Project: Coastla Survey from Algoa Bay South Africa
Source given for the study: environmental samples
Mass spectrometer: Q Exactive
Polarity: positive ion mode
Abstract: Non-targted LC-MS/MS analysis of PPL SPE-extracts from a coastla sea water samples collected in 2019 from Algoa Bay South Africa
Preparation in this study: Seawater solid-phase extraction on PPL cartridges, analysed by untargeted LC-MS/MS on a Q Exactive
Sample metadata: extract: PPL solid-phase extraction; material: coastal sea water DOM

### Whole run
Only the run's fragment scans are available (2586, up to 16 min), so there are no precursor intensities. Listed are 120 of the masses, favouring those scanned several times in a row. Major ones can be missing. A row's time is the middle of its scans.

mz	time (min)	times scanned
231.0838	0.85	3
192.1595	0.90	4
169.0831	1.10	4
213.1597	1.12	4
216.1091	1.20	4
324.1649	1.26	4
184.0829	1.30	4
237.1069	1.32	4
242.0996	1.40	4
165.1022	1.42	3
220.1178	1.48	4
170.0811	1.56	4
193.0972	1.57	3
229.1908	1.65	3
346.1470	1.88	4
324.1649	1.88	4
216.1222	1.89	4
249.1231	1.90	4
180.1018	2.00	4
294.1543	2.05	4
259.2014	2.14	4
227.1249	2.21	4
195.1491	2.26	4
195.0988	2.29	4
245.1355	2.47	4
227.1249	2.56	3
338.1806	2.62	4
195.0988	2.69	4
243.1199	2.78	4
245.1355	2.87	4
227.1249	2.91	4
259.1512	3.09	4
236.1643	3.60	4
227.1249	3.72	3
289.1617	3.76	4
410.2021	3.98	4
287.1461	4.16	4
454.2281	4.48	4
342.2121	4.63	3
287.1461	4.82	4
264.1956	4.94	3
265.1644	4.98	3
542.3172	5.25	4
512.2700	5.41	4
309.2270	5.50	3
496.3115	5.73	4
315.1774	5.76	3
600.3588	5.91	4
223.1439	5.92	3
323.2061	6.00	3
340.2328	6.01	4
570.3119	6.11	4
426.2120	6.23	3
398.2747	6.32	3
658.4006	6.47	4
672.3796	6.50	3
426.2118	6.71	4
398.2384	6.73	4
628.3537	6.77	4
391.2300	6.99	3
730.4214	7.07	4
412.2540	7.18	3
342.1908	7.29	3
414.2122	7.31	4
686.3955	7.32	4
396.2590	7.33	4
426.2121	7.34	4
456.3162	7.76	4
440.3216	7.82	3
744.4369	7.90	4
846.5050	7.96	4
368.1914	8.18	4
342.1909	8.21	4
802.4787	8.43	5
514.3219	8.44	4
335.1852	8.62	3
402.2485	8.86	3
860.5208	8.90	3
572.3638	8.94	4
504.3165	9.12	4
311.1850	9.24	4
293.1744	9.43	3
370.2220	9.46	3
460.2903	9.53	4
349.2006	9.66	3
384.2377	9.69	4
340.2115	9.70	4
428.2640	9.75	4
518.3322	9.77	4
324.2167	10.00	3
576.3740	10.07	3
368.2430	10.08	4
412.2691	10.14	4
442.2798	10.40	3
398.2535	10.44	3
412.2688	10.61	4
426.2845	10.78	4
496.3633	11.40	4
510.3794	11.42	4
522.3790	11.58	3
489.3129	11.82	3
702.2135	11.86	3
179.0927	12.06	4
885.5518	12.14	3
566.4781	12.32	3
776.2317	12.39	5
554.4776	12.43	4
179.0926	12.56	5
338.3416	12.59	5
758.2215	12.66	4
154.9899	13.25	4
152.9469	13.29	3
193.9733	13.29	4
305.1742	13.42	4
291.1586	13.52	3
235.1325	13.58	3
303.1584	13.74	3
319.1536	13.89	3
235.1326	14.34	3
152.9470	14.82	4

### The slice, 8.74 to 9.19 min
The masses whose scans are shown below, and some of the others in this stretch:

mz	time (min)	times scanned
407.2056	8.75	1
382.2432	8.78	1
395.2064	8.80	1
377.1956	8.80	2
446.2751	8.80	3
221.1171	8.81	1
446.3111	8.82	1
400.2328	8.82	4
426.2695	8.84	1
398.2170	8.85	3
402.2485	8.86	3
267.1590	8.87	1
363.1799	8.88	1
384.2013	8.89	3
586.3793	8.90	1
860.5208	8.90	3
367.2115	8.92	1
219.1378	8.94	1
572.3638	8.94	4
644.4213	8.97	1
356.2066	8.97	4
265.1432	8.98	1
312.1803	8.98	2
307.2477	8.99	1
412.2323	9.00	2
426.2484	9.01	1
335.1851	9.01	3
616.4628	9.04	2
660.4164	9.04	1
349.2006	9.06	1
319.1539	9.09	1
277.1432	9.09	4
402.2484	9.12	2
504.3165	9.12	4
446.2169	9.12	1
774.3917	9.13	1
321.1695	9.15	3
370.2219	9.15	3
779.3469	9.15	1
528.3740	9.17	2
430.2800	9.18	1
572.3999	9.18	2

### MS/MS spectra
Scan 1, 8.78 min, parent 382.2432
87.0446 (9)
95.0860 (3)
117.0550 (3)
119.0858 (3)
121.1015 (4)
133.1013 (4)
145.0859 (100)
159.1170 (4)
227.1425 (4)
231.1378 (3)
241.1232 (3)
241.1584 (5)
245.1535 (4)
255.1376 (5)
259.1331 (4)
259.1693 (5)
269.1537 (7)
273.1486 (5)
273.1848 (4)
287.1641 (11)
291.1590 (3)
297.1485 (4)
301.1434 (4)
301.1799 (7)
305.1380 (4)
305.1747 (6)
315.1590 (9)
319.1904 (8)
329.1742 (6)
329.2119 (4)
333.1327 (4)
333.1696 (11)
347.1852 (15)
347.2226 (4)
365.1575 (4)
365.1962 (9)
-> Ion formula probably C17H36NO8+. (p = 0.74).
Peaks:
  87.0446 C4H7O2+
  145.0859 C7H13O3+

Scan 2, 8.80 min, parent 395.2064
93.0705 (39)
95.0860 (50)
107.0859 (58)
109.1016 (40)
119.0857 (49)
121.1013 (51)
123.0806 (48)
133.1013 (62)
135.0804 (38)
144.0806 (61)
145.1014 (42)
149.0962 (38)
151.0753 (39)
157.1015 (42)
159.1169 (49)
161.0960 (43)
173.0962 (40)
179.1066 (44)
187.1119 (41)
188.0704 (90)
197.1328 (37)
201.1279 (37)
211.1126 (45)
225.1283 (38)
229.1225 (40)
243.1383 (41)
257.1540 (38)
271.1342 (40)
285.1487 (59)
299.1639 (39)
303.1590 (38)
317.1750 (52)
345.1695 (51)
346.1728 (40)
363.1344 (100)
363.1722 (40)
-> The ion is C21H31O7+. Another ion of the same compound would help confirm this. (p = 0.96).
Peaks:
  93.0705 C7H9+
  95.0860 C7H11+
  107.0859 C8H11+
  109.1016 C8H13+
  119.0857 C9H11+
  121.1013 C9H13+
  123.0806 C8H11O+
  133.1013 C10H13+
  135.0804 C9H11O+
  145.1014 C11H13+
  149.0962 C10H13O+
  151.0753 C9H11O2+
  157.1015 C12H13+
  159.1169 C12H15+
  161.0960 C11H13O+
  173.0962 C12H13O+
  179.1066 C11H15O2+
  187.1119 C13H15O+
  197.1328 C15H17+
  201.1279 C14H17O+
  211.1126 C15H15O+
  229.1225 C15H17O2+
  243.1383 C16H19O2+
  257.1540 C17H21O2+
  285.1487 C18H21O3+
  299.1639 C19H23O3+
  303.1590 C18H23O4+ (loss of C3H8O3)
  317.1750 C19H25O4+ (loss of C2H6O3)
  345.1695 C20H25O5+

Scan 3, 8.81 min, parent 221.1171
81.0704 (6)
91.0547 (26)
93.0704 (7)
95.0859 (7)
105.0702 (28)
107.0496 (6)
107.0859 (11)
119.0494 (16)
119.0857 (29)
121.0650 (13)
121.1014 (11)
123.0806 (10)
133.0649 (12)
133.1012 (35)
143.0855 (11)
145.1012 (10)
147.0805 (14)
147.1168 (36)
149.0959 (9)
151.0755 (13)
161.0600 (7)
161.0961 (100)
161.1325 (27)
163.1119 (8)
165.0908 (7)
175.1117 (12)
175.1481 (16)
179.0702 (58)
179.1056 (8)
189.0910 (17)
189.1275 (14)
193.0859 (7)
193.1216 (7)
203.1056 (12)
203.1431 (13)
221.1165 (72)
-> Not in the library, but it fragments like Eremofortin B (CC(C)=C1CC2(C)C(=CC1=O)C1OC1C(O)C2C) offset by -28.0313 = -C2H4. Likely C13H16O3, observed as [M+H]+. The scaffold is a hypothesis.
Peaks:
  81.0704 C6H9+
  91.0547 C7H7+
  93.0704 C7H9+
  95.0859 C7H11+
  105.0702 C8H9+
  107.0496 C7H7O+
  107.0859 C8H11+
  119.0494 C8H7O+
  119.0857 C9H11+
  121.0650 C8H9O+
  121.1014 C9H13+
  123.0806 C8H11O+ (loss of C5H6O2)
  133.0649 C9H9O+ (loss of C4H8O2)
  133.1012 C10H13+ (loss of C3H4O3)
  143.0855 C11H11+ (loss of C2H6O3)
  145.1012 C11H13+ (loss of C2H4O3)
  147.0805 C10H11O+ (loss of C3H6O2)
  147.1168 C11H15+ (loss of C2H2O3)
  149.0959 C10H13O+ (loss of C3H4O2)
  151.0755 C9H11O2+ (loss of C4H6O)
  161.0961 C11H13O+ (loss of C2H4O2)
  163.1119 C11H15O+ (loss of C2H2O2)
  175.1117 C12H15O+ (loss of CH2O2)
  221.1165 C13H17O3+ precursor

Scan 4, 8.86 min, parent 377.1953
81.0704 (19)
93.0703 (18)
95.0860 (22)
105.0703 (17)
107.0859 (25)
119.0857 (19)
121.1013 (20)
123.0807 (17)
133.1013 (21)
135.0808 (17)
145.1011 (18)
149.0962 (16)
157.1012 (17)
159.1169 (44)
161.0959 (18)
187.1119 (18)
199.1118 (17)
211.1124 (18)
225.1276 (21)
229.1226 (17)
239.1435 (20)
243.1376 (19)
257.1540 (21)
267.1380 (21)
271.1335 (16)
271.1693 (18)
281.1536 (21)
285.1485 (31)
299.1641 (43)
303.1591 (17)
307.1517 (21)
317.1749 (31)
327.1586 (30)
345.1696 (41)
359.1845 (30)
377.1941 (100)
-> The ion is C21H29O6+. (p = 1.00).
Peaks:
  81.0704 C6H9+
  93.0703 C7H9+
  95.0860 C7H11+
  105.0703 C8H9+
  107.0859 C8H11+
  119.0857 C9H11+
  121.1013 C9H13+
  123.0807 C8H11O+
  133.1013 C10H13+
  135.0808 C9H11O+
  145.1011 C11H13+
  149.0962 C10H13O+
  157.1012 C12H13+
  159.1169 C12H15+
  161.0959 C11H13O+
  187.1119 C13H15O+
  199.1118 C14H15O+
  211.1124 C15H15O+
  225.1276 C16H17O+
  229.1226 C15H17O2+
  239.1435 C17H19O+
  243.1376 C16H19O2+
  257.1540 C17H21O2+
  267.1380 C18H19O2+
  271.1335 C17H19O3+
  271.1693 C18H23O2+
  281.1536 C19H21O2+
  285.1485 C18H21O3+ (loss of C3H8O3)
  299.1641 C19H23O3+ (loss of C2H6O3)
  303.1591 C18H23O4+ (loss of C3H6O2)
  317.1749 C19H25O4+ (loss of C2H4O2)
  327.1586 C20H23O4+
  345.1696 C20H25O5+ (loss of CH4O)
  377.1941 C21H29O6+ precursor

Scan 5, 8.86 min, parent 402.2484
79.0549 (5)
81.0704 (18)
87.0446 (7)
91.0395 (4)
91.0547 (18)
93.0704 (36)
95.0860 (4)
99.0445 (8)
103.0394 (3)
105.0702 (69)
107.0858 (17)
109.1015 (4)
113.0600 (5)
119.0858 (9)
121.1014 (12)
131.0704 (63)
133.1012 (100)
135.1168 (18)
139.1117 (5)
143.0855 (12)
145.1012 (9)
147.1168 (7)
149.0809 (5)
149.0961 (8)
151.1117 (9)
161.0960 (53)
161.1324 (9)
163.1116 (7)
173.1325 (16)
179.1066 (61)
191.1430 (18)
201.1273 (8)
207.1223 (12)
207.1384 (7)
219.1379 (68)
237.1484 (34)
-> Likely formula C20H32O7 ([M+NH4]+, ion C20H36NO7+). (p = 0.97).
Peaks:
  79.0549 C6H7+
  81.0704 C6H9+
  87.0446 C4H7O2+
  91.0395 C3H7O3+
  91.0547 C7H7+
  93.0704 C7H9+
  95.0860 C7H11+
  99.0445 C5H7O2+
  105.0702 C8H9+
  107.0858 C8H11+
  113.0600 C6H9O2+
  119.0858 C9H11+
  121.1014 C9H13+
  131.0704 C6H11O3+
  133.1012 C10H13+
  135.1168 C10H15+
  139.1117 C9H15O+
  143.0855 C11H11+
  145.1012 C11H13+
  147.1168 C11H15+
  149.0809 C6H13O4+
  149.0961 C10H13O+
  151.1117 C10H15O+
  161.0960 C11H13O+
  161.1324 C12H17+
  163.1116 C11H15O+
  173.1325 C13H17+
  179.1066 C11H15O2+
  191.1430 C13H19O+
  201.1273 C14H17O+
  207.1223 C9H19O5+
  207.1384 C13H19O2+
  219.1379 C14H19O2+
  237.1484 C14H21O3+

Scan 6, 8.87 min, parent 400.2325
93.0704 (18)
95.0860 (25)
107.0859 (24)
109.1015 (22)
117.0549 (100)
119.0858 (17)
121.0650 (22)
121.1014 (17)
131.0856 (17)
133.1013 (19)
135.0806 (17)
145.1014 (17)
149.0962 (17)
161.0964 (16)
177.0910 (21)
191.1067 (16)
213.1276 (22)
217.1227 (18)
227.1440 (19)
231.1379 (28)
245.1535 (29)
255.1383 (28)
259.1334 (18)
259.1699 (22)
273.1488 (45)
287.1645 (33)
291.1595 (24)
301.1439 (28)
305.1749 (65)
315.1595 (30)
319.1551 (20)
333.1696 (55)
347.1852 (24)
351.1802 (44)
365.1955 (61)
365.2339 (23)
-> Likely formula C20H30O7 ([M+NH4]+, ion C20H34NO7+). (p = 0.98).
Peaks:
  93.0704 C7H9+
  95.0860 C7H11+
  107.0859 C8H11+
  109.1015 C8H13+
  117.0549 C5H9O3+
  119.0858 C9H11+
  121.0650 C8H9O+
  121.1014 C9H13+
  131.0856 C10H11+
  133.1013 C10H13+
  135.0806 C9H11O+
  145.1014 C11H13+
  149.0962 C10H13O+
  161.0964 C11H13O+
  177.0910 C11H13O2+
  191.1067 C12H15O2+
  213.1276 C15H17O+
  217.1227 C14H17O2+
  255.1383 C17H19O2+
  259.1699 C17H23O2+
  273.1488 C17H21O3+
  287.1645 C18H23O3+
  291.1595 C17H23O4+
  301.1439 C18H21O4+
  305.1749 C18H25O4+
  315.1595 C19H23O4+
  319.1551 C18H23O5+
  333.1696 C19H25O5+
  347.1852 C20H27O5+ (loss of 2 H2O + NH3)
  351.1802 C19H27O6+
  365.1955 C20H29O6+ (loss of H2O + NH3)

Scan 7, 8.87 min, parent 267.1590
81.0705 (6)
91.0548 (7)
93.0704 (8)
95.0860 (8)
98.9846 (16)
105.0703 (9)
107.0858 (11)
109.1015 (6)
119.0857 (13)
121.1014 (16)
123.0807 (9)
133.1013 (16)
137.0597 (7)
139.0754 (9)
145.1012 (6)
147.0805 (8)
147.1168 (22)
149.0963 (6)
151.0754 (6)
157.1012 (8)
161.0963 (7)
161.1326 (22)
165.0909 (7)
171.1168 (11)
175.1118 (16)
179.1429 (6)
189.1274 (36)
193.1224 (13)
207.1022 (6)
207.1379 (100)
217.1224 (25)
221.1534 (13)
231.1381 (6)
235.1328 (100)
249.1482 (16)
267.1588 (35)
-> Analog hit: Methyl jasmonate | CCC=CCC1C(=O)CCC1CC(=O)OC | [M+H]+ | delta +42.0106 | +C2H2O. That gives C15H22O4 ([M+H]+). The scaffold is a hypothesis.
Peaks:
  81.0705 C6H9+
  91.0548 C7H7+
  93.0704 C7H9+
  95.0860 C7H11+
  105.0703 C8H9+
  107.0858 C8H11+
  109.1015 C8H13+
  119.0857 C9H11+
  121.1014 C9H13+
  123.0807 C8H11O+
  133.1013 C10H13+
  137.0597 C8H9O2+
  139.0754 C8H11O2+
  147.0805 C10H11O+
  147.1168 C11H15+
  149.0963 C10H13O+
  151.0754 C9H11O2+
  161.0963 C11H13O+
  161.1326 C12H17+
  165.0909 C10H13O2+
  175.1118 C12H15O+ (loss of C3H8O3)
  189.1274 C13H17O+ (loss of C2H6O3)
  193.1224 C12H17O2+ (loss of C3H6O2)
  207.1022 C12H15O3+ (loss of C3H8O)
  207.1379 C13H19O2+ (loss of C2H4O2)
  217.1224 C14H17O2+
  231.1381 C15H19O2+ (loss of 2 H2O)
  235.1328 C14H19O3+ (loss of CH4O)
  249.1482 C15H21O3+ (loss of H2O)
  267.1588 C15H23O4+ precursor

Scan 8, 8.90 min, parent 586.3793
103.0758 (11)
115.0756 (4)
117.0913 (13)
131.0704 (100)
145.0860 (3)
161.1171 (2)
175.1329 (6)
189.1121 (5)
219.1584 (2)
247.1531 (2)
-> Likely formula C27H52O12 ([M+NH4]+, ion C27H56NO12+). (p = 0.96).
Peaks:
  103.0758 C5H11O2+
  117.0913 C6H13O2+
  131.0704 C6H11O3+
  175.1329 C9H19O3+
  189.1121 C9H17O4+

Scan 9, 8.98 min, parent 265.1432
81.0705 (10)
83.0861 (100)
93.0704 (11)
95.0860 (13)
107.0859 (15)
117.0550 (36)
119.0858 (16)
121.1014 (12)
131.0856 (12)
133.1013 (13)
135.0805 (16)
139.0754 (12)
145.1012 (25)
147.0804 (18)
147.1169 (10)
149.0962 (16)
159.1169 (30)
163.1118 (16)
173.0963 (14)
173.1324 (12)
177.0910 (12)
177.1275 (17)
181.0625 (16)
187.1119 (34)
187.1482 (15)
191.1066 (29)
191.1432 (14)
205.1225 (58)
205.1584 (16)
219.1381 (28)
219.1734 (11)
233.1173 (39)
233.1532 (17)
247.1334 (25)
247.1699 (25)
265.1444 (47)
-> The ion is C15H21O4+. (p = 1.00).
Peaks:
  81.0705 C6H9+
  83.0861 C6H11+
  93.0704 C7H9+
  95.0860 C7H11+
  107.0859 C8H11+
  117.0550 C5H9O3+
  119.0858 C9H11+
  121.1014 C9H13+
  131.0856 C10H11+
  133.1013 C10H13+
  135.0805 C9H11O+
  139.0754 C8H11O2+
  145.1012 C11H13+
  147.0804 C10H11O+
  147.1169 C11H15+
  149.0962 C10H13O+
  159.1169 C12H15+
  163.1118 C11H15O+
  173.0963 C12H13O+ (loss of C3H8O3)
  173.1324 C13H17+ (loss of C2H4O4)
  177.0910 C11H13O2+ (loss of C4H8O2)
  177.1275 C12H17O+ (loss of C3H4O3)
  187.1119 C13H15O+ (loss of C2H6O3)
  187.1482 C14H19+ (loss of CH2O4)
  191.1066 C12H15O2+ (loss of C3H6O2)
  191.1432 C13H19O+ (loss of C2H2O3)
  205.1225 C13H17O2+ (loss of C2H4O2)
  219.1381 C14H19O2+ (loss of CH2O2)
  233.1173 C14H17O3+ (loss of CH4O)
  247.1334 C15H19O3+ (loss of H2O)
  265.1444 C15H21O4+ precursor

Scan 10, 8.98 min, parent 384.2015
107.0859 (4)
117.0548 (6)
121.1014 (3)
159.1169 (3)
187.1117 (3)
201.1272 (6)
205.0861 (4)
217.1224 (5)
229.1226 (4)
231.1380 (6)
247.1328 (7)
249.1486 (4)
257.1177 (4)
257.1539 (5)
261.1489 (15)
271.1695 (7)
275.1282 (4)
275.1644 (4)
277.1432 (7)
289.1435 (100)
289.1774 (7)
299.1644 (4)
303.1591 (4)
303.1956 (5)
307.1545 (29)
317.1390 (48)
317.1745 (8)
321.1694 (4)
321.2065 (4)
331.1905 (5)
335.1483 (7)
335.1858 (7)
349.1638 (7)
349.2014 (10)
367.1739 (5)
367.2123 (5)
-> Likely formula C19H26O7 ([M+NH4]+, ion C19H30NO7+). (p = 1.00).
Peaks:
  117.0548 C5H9O3+
  201.1272 C14H17O+
  217.1224 C14H17O2+
  231.1380 C15H19O2+
  247.1328 C15H19O3+
  249.1486 C15H21O3+
  257.1539 C17H21O2+
  261.1489 C16H21O3+
  271.1695 C18H23O2+
  275.1282 C16H19O4+
  277.1432 C16H21O4+
  289.1435 C17H21O4+
  303.1591 C18H23O4+
  307.1545 C17H23O5+ (loss of C2H7NO2)
  317.1390 C18H21O5+

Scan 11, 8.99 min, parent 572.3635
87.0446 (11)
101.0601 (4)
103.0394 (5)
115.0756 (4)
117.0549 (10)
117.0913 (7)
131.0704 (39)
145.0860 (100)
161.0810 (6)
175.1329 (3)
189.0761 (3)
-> Likely formula C26H50O12 ([M+NH4]+, ion C26H54NO12+). (p = 0.96).
Possible structures for C26H50O12 [M+NH4]+ (probability):
  C=CCOCCOCCOCCOCCOCCOCCOCCOCCOCCOCCC(=O)OCC 0.11
  CCOC(=O)CCOCCOCCOCCOCCOCCOCCOCCOCCC(=O)OC(C)(C)C 0.05
  something else 0.84
Peaks:
  87.0446 C4H7O2+
  103.0394 C4H7O3+
  117.0549 C5H9O3+
  117.0913 C6H13O2+
  131.0704 C6H11O3+
  145.0860 C7H13O3+
  161.0810 C7H13O4+

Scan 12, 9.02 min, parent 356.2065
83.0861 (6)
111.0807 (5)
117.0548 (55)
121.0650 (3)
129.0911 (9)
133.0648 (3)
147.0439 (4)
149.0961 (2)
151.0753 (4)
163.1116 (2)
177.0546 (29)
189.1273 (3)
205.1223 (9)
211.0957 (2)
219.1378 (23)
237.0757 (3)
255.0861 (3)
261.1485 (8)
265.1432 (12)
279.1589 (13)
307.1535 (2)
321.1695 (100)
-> The ion is C18H30NO6+. (p = 1.00).
Peaks:
  83.0861 C6H11+
  111.0807 C7H11O+
  117.0548 C5H9O3+
  129.0911 C7H13O2+
  177.0546 C10H9O3+
  205.1223 C13H17O2+
  219.1378 C14H19O2+
  261.1485 C16H21O3+
  265.1432 C15H21O4+ (loss of C3H9NO2)
  279.1589 C16H23O4+ (loss of C2H7NO2)
  321.1695 C18H25O5+ (loss of H2O + NH3)

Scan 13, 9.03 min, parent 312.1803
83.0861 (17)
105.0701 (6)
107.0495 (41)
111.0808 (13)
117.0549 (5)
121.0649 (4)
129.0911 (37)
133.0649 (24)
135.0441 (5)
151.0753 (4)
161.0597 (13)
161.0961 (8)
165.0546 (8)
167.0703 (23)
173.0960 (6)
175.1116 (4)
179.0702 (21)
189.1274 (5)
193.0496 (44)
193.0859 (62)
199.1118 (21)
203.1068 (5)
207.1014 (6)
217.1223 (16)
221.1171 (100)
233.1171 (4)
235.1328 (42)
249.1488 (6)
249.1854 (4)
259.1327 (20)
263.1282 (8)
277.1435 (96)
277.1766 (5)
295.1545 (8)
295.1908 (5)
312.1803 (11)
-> The ion is C16H26NO5+. (p = 0.97).
Peaks:
  83.0861 C6H11+
  105.0701 C8H9+
  107.0495 C7H7O+
  111.0808 C7H11O+
  117.0549 C5H9O3+
  121.0649 C8H9O+
  129.0911 C7H13O2+
  133.0649 C9H9O+
  135.0441 C8H7O2+
  151.0753 C9H11O2+
  161.0597 C10H9O2+
  161.0961 C11H13O+
  165.0546 C9H9O3+
  167.0703 C9H11O3+
  175.1116 C12H15O+
  179.0702 C10H11O3+
  189.1274 C13H17O+
  193.0859 C11H13O3+
  199.1118 C14H15O+
  203.1068 C13H15O2+
  207.1014 C12H15O3+
  217.1223 C14H17O2+
  221.1171 C13H17O3+ (loss of C3H9NO2)
  233.1171 C14H17O3+
  235.1328 C14H19O3+ (loss of C2H7NO2)
  249.1488 C15H21O3+ (loss of CH5NO2)
  259.1327 C16H19O3+ (loss of 2 H2O + NH3)
  263.1282 C15H19O4+
  277.1435 C16H21O4+ (loss of H2O + NH3)
  295.1545 C16H23O5+ (loss of NH3)
  312.1803 C16H26NO5+ precursor

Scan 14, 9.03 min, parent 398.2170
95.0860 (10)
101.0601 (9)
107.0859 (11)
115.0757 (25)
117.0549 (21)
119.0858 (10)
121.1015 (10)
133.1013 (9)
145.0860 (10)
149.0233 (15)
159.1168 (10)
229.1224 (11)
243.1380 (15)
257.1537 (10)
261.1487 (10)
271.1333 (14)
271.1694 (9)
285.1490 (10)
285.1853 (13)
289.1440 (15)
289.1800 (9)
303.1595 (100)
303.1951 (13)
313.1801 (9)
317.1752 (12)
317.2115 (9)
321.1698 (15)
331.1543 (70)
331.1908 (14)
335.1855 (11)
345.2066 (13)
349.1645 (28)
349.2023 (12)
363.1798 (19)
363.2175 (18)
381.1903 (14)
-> Likely formula C20H28O7 ([M+NH4]+, ion C20H32NO7+). (p = 0.97).
Peaks:
  95.0860 C7H11+
  101.0601 C5H9O2+
  107.0859 C8H11+
  115.0757 C6H11O2+
  117.0549 C5H9O3+
  119.0858 C9H11+
  121.1015 C9H13+
  133.1013 C10H13+
  145.0860 C7H13O3+
  149.0233 C8H5O3+
  159.1168 C12H15+
  257.1537 C17H21O2+
  261.1487 C16H21O3+
  271.1333 C17H19O3+
  271.1694 C18H23O2+
  285.1490 C18H21O3+
  285.1853 C19H25O2+
  289.1440 C17H21O4+
  289.1800 C18H25O3+
  303.1595 C18H23O4+
  303.1951 C19H27O3+ (loss of CH5NO4)
  317.1752 C19H25O4+
  321.1698 C18H25O5+ (loss of C2H7NO2)
  331.1543 C19H23O5+
  335.1855 C19H27O5+ (loss of CH5NO2)
  349.1645 C19H25O6+
  363.1798 C20H27O6+ (loss of H2O + NH3)
  381.1903 C20H29O7+ (loss of NH3)

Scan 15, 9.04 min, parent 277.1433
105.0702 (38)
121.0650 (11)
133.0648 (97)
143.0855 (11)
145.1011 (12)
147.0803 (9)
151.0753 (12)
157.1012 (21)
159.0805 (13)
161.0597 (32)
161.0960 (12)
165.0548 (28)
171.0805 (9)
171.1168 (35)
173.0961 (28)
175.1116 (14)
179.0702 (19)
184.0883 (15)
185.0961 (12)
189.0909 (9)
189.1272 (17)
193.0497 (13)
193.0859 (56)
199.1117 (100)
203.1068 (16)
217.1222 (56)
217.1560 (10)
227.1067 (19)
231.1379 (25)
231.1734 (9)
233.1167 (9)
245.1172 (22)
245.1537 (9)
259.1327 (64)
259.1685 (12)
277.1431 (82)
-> The ion is C16H21O4+. (p = 1.00).
Peaks:
  105.0702 C8H9+
  121.0650 C8H9O+
  133.0648 C9H9O+
  143.0855 C11H11+
  145.1011 C11H13+
  147.0803 C10H11O+
  151.0753 C9H11O2+
  157.1012 C12H13+
  159.0805 C11H11O+
  161.0597 C10H9O2+
  161.0960 C11H13O+
  165.0548 C9H9O3+
  171.0805 C12H11O+
  171.1168 C13H15+
  173.0961 C12H13O+
  175.1116 C12H15O+
  179.0702 C10H11O3+ (loss of C6H10O)
  184.0883 C13H12O+•
  185.0961 C13H13O+ (loss of C3H8O3)
  189.0909 C12H13O2+ (loss of C4H8O2)
  189.1272 C13H17O+ (loss of C3H4O3)
  193.0497 C10H9O4+ (loss of C6H12)
  193.0859 C11H13O3+ (loss of C5H8O)
  199.1117 C14H15O+ (loss of C2H6O3)
  203.1068 C13H15O2+ (loss of C3H6O2)
  217.1222 C14H17O2+ (loss of C2H4O2)
  227.1067 C15H15O2+
  231.1379 C15H19O2+ (loss of CH2O2)
  233.1167 C14H17O3+ (loss of C2H4O)
  245.1172 C15H17O3+ (loss of CH4O)
  259.1327 C16H19O3+ (loss of H2O)
  277.1431 C16H21O4+ precursor

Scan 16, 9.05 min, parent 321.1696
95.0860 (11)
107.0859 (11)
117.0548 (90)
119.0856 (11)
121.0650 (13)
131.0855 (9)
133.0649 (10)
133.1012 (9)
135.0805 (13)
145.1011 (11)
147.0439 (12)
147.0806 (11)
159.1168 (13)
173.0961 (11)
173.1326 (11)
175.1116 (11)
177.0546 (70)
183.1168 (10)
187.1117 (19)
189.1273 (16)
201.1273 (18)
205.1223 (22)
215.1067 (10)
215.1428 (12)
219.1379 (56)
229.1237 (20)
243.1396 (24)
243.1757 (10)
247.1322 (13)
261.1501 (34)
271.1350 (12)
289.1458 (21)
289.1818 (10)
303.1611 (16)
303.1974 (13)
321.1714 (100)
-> The ion is C18H25O5+. (p = 0.97).
Peaks:
  95.0860 C7H11+
  107.0859 C8H11+
  117.0548 C5H9O3+
  119.0856 C9H11+
  121.0650 C8H9O+
  131.0855 C10H11+
  133.0649 C9H9O+
  133.1012 C10H13+
  135.0805 C9H11O+
  145.1011 C11H13+
  147.0439 C9H7O2+
  147.0806 C10H11O+
  159.1168 C12H15+
  173.0961 C12H13O+
  173.1326 C13H17+
  175.1116 C12H15O+
  177.0546 C10H9O3+
  183.1168 C14H15+
  187.1117 C13H15O+
  189.1273 C13H17O+
  201.1273 C14H17O+
  205.1223 C13H17O2+
  215.1067 C14H15O2+
  215.1428 C15H19O+
  219.1379 C14H19O2+
  247.1322 C15H19O3+ (loss of C3H6O2)
  321.1714 C18H25O5+ precursor

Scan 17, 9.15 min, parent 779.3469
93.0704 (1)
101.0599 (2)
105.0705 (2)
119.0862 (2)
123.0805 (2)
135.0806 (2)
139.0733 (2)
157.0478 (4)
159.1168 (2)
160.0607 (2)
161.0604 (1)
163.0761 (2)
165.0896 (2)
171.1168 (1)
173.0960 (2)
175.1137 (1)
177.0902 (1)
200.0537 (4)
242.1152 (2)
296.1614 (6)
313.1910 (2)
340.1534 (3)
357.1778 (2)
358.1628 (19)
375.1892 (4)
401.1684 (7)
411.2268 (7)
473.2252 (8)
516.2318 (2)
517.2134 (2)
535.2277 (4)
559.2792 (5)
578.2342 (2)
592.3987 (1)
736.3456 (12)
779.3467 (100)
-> Low-mass fragments fit 173.0960 C12H13O+, 171.1168 C13H15+, 160.0607 C6H10NO4+, 159.1168 C12H15+, 135.0806 C9H11O+, 123.0805 C8H11O+, 119.0862 C9H11+, 105.0705 C8H9+, 101.0599 C5H9O2+, 93.0704 C7H9+. No confident formula. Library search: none.

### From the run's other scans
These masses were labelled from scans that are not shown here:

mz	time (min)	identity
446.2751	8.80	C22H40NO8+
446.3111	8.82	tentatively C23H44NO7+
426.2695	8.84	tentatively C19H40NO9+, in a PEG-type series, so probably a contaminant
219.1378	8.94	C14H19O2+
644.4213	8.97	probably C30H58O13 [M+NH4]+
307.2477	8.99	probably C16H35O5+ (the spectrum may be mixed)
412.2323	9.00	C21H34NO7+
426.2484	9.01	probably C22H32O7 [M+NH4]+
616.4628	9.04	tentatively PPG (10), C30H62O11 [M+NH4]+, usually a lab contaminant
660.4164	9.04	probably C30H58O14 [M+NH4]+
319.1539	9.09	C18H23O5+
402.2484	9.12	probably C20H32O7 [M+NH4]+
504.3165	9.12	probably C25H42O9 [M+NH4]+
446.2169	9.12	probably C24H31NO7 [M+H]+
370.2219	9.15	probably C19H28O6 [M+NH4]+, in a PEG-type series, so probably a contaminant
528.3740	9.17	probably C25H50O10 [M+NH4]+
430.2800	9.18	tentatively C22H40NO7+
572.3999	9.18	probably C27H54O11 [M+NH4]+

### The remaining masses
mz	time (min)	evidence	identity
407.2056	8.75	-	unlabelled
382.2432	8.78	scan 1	tentatively C17H36NO8+, in a PEG-type series, so probably a contaminant
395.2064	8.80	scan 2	probably C21H31O7+
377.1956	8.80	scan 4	C21H29O6+
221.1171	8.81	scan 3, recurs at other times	probably C13H16O3 [M+H]+ (perhaps background, or a peak's tail)
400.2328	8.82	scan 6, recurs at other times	probably C20H30O7 [M+NH4]+ (perhaps background, or a peak's tail)
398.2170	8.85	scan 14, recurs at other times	probably C20H28O7 [M+NH4]+ (perhaps background, or a peak's tail)
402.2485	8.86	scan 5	probably C20H32O7 [M+NH4]+
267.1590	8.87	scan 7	probably C15H22O4 [M+H]+
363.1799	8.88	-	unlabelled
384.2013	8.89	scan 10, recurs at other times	probably C19H26O7 [M+NH4]+ (perhaps background, or a peak's tail)
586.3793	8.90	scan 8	probably C27H52O12 [M+NH4]+
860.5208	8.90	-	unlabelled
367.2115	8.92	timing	probably [M+H-H2O]+ of the molecule that gives 402.2485 (C20H32O7)
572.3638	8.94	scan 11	probably C26H50O12 [M+NH4]+
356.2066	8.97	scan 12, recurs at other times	C18H30NO6+ (perhaps background, or a peak's tail)
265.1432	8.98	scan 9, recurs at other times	C15H21O4+ (perhaps background, or a peak's tail)
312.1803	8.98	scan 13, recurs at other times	C16H26NO5+ (perhaps background, or a peak's tail)
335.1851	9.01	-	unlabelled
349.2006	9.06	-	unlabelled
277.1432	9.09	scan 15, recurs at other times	C16H21O4+ (perhaps background, or a peak's tail)
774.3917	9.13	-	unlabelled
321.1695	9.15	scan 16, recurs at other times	C18H25O5+ (perhaps background, or a peak's tail)
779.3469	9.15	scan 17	unlabelled

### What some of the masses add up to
- At 8.86 min, 2 masses probably come from one molecule, C20H32O7: 402.2485 [M+NH4]+ and 367.2115 [M+H-H2O]+.